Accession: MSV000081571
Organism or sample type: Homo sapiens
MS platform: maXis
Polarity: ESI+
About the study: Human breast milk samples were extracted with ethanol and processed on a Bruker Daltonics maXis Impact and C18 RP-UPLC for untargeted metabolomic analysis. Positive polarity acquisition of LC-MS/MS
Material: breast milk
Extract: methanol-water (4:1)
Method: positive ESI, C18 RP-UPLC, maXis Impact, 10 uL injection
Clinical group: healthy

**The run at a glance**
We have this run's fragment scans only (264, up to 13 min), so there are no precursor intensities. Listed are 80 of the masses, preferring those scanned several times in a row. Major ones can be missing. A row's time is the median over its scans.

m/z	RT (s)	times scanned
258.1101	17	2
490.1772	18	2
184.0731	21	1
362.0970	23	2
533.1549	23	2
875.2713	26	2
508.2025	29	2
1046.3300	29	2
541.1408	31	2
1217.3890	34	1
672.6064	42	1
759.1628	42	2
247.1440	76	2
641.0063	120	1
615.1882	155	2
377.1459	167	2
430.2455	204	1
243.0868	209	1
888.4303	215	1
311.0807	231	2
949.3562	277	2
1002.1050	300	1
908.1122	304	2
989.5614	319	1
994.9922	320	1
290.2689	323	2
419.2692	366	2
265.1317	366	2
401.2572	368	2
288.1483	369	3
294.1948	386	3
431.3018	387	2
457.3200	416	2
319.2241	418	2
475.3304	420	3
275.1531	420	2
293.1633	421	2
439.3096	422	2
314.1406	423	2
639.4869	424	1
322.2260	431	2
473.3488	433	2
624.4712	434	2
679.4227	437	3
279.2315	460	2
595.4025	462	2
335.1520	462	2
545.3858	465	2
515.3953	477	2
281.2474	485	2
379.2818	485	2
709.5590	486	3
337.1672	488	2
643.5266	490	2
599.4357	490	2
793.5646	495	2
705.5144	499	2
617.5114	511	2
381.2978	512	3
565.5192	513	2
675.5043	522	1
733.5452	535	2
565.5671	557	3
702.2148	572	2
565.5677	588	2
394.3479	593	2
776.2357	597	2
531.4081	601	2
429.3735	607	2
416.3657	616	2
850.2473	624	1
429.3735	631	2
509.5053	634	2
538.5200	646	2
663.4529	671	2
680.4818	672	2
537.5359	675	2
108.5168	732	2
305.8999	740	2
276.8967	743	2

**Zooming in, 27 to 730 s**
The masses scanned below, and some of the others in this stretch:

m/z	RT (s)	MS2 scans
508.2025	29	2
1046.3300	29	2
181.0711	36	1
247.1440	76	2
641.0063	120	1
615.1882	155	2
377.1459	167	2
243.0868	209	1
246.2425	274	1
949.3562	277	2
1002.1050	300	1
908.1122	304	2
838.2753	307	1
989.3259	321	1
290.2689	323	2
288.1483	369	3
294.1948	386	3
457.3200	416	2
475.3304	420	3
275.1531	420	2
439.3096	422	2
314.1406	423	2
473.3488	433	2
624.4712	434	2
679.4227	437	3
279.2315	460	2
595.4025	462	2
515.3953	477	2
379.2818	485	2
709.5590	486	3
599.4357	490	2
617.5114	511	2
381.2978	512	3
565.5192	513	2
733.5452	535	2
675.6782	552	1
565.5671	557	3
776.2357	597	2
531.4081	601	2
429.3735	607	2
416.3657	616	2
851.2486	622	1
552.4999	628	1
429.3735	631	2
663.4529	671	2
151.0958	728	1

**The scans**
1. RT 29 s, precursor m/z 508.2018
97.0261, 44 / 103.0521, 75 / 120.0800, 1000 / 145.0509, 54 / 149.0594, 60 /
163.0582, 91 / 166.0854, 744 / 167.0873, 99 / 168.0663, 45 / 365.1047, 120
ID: Small ions: 145.0509 C7H5N4+, 120.0800 C8H10N+. Often a marker: 120.0800 (phenylalanine immonium); isomers are possible.

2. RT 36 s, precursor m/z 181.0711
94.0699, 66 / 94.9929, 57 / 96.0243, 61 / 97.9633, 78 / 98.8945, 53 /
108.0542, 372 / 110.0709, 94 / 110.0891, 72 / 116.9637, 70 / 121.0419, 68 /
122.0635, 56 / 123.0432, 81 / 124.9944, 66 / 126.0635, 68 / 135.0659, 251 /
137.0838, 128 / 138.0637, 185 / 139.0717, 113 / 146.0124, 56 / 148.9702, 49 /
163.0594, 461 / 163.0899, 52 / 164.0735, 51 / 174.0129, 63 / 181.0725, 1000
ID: Tentative composition C7H9N4O2+.

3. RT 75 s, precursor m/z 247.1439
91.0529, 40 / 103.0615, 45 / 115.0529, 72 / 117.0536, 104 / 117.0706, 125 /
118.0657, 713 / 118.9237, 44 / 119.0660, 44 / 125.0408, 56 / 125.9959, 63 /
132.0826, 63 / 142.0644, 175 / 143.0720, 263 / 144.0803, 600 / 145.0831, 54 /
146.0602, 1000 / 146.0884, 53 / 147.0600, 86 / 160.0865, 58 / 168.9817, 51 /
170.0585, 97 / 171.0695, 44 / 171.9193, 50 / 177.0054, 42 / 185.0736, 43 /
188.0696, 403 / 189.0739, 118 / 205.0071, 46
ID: Tentative composition C14H19N2O2+. A better scan would help confirm this.
Annotated peaks:
m/z 117.0706 C9H9+
m/z 118.0657 C8H8N+
m/z 142.0644 C10H8N+
m/z 143.0720 C10H9N+•
m/z 144.0803 C10H10N+
m/z 146.0602 C9H8NO+
m/z 188.0696 C11H10NO2+ loss of C3H9N

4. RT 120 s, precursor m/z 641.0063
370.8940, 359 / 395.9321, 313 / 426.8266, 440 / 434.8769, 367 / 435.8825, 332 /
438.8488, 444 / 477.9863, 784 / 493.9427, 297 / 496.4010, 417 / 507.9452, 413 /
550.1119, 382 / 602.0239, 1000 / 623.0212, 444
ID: Reads as inorganic or metal-containing ion.

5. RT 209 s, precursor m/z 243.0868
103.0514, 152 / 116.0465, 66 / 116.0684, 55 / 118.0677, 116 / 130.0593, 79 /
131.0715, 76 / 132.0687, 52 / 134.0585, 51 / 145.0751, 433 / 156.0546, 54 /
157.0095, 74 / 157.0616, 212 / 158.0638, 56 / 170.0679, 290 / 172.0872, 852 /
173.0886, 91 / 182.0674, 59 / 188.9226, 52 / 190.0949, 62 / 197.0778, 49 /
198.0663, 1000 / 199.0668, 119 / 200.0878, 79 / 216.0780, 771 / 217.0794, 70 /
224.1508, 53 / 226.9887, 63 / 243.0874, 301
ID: [M+H]+ of C12H10N4O2, probably lumichrome, Cc1cc2nc3[nH]c(=O)[nH]c(=O)c3nc2cc1C. Likely class: Pteridines and derivatives. A better scan would help confirm this.
Possible structures for C12H10N4O2 [M+H]+ (probability):
lumichrome, Cc1cc2nc3[nH]c(=O)[nH]c(=O)c3nc2cc1C, p=0.83
other, p=0.17
Annotated peaks:
m/z 145.0751 C9H9N2+ loss of C3H2N2O2
m/z 172.0872 C10H10N3+ loss of C2HNO2
m/z 198.0663 C11H8N3O+ loss of CH3NO
m/z 243.0874 precursor

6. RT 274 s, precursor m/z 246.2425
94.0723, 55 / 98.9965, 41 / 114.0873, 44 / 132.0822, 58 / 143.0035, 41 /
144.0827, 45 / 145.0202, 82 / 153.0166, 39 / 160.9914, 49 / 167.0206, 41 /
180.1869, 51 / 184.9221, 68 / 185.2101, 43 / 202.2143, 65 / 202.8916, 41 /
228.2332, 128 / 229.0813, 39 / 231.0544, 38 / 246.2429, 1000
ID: Tentative composition C14H32NO2+.

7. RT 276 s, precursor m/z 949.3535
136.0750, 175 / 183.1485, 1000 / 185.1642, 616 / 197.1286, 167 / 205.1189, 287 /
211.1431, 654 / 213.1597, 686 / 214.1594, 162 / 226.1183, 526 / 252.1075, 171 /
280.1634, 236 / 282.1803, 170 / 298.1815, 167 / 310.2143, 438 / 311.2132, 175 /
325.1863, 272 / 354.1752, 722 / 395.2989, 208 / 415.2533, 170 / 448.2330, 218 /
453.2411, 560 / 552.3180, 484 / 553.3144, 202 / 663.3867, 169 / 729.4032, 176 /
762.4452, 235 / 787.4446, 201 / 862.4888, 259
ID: Not annotated.

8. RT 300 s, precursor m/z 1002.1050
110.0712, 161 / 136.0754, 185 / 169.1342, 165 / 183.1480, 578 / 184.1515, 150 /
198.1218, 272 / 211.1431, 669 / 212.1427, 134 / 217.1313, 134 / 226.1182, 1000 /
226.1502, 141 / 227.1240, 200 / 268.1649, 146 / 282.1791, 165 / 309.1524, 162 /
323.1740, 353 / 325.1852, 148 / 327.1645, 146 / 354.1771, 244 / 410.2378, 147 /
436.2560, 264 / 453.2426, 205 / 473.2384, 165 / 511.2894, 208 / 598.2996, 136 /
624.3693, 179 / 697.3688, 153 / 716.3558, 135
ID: Small ions: 169.1342 C9H17N2O+, 110.0712 C5H8N3+. Often a marker: 110.0712 (histidine immonium); isomers are possible.

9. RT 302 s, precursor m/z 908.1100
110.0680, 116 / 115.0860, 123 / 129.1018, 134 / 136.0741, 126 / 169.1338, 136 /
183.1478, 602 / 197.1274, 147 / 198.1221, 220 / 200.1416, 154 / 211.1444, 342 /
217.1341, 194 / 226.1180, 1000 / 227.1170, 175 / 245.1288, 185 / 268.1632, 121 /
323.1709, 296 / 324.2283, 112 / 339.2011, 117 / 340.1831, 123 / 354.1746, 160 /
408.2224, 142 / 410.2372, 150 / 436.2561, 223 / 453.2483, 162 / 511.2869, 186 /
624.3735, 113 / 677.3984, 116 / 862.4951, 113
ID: Small ions: 169.1338 C9H17N2O+, 115.0860 C5H11N2O+.

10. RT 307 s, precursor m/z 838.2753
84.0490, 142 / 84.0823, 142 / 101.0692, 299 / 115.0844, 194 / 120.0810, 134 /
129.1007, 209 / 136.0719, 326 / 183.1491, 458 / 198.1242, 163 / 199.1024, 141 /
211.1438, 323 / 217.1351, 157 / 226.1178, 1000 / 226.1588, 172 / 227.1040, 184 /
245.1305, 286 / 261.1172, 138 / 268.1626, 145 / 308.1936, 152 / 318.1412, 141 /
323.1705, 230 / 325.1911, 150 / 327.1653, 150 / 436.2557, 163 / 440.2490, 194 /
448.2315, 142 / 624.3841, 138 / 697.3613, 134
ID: Small ions: 120.0810 C8H10N+.

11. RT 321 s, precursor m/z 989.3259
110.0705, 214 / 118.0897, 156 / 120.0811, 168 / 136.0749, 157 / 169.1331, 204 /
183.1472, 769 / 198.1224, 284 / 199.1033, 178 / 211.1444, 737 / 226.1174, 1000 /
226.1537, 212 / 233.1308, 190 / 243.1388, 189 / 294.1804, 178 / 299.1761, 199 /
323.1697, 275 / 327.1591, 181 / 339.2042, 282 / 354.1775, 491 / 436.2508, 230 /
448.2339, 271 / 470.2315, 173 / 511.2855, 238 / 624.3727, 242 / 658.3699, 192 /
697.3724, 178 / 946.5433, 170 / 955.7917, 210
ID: Small ions: 120.0811 C8H10N+, 110.0705 C5H8N3+. Often a marker: 120.0811 (phenylalanine immonium), 110.0705 (histidine immonium); isomers are possible.

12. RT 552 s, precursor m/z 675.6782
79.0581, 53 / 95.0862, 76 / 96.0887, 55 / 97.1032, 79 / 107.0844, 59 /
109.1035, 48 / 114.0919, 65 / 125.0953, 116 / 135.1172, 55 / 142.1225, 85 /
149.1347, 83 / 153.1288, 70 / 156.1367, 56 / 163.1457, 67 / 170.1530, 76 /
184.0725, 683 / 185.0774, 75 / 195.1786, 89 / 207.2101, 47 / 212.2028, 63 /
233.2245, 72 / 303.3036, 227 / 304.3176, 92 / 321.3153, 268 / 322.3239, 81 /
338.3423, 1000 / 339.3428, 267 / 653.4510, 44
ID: Possibly a dimer of the ion at 338.3423. Small ions: 135.1172 C10H15+, 114.0919 C6H12NO+, 95.0862 C7H11+.

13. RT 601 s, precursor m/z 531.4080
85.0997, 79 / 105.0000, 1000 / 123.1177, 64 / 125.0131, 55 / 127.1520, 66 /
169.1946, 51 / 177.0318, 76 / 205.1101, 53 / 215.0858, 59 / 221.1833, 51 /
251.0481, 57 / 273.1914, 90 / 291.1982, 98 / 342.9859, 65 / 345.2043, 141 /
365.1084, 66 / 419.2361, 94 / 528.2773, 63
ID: Ion C30H59O5S+, likely [M+H]+ of C30H58O5S; structure open.
Possible structures for C30H58O5S [M+H]+ (probability):
Didodecyl 3,3'-sulphinylbispropionate, CCCCCCCCCCCCOC(=O)CC[S+]([O-])CCC(=O)OCCCCCCCCCCCC, p=0.18
CCCCCCCCCCCCOC(=O)CCSCCC(=O)OCCCCCCC(O)CCCCC, p=0.08
other, p=0.74
Annotated peaks:
m/z 105.0000 C3H5O2S+
m/z 123.1177 C9H15+
m/z 169.1946 C12H25+
m/z 291.1982 C15H31O3S+

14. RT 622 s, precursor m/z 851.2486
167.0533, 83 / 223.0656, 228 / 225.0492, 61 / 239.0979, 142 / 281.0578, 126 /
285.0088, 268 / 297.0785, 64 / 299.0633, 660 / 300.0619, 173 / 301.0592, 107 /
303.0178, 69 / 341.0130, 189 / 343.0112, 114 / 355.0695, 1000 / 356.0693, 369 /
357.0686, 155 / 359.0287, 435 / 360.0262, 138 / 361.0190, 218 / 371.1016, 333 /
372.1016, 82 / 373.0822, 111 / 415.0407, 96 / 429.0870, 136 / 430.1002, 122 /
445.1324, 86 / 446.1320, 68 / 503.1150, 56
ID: Reads as siloxane background ion.

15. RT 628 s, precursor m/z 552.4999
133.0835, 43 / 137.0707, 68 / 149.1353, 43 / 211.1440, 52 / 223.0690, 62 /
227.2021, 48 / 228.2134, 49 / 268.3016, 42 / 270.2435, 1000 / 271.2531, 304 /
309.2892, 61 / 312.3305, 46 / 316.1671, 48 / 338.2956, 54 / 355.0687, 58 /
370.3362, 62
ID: Tentative composition C34H66NO4+.
Annotated peaks:
m/z 270.2435 C16H32NO2+

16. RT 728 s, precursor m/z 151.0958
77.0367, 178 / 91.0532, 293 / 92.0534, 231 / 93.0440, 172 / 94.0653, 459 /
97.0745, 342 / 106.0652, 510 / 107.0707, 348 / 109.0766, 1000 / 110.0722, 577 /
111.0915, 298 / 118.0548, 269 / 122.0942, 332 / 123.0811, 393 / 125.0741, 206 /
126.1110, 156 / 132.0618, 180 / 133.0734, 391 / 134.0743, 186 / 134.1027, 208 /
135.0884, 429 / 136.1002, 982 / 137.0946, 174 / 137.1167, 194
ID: Tentative composition C6H15O4+. A better scan would help confirm this. Much of the strong signal is not assigned to this ion.

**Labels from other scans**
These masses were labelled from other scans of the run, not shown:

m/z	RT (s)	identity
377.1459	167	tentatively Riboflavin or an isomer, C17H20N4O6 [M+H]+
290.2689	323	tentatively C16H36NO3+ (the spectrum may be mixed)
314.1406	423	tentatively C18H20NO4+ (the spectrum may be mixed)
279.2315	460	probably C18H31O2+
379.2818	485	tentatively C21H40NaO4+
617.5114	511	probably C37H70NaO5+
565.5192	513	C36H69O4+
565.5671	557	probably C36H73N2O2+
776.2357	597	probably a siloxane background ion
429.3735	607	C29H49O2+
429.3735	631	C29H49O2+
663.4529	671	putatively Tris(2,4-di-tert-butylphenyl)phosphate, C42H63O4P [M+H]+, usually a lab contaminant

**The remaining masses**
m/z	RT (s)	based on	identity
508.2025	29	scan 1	not assigned
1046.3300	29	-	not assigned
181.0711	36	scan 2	tentatively C7H9N4O2+
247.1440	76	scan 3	tentatively C14H19N2O2+
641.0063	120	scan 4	probably an inorganic or metal-containing ion
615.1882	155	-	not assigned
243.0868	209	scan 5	likely lumichrome, C12H10N4O2 [M+H]+
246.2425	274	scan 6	tentatively C14H32NO2+
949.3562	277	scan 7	not assigned
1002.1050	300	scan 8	not assigned
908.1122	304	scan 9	not assigned
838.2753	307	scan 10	not assigned
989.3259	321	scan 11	not assigned
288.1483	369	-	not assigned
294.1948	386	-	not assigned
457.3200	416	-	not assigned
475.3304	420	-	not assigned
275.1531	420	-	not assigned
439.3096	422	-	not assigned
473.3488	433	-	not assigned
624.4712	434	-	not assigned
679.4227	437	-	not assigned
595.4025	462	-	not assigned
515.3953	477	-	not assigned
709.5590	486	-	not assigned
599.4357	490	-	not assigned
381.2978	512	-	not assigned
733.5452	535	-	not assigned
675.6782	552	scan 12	not assigned
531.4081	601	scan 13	probably C30H58O5S [M+H]+
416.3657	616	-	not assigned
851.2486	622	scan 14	probably a siloxane background ion
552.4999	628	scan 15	tentatively C34H66NO4+
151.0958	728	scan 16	tentatively C6H15O4+ (the spectrum may be mixed)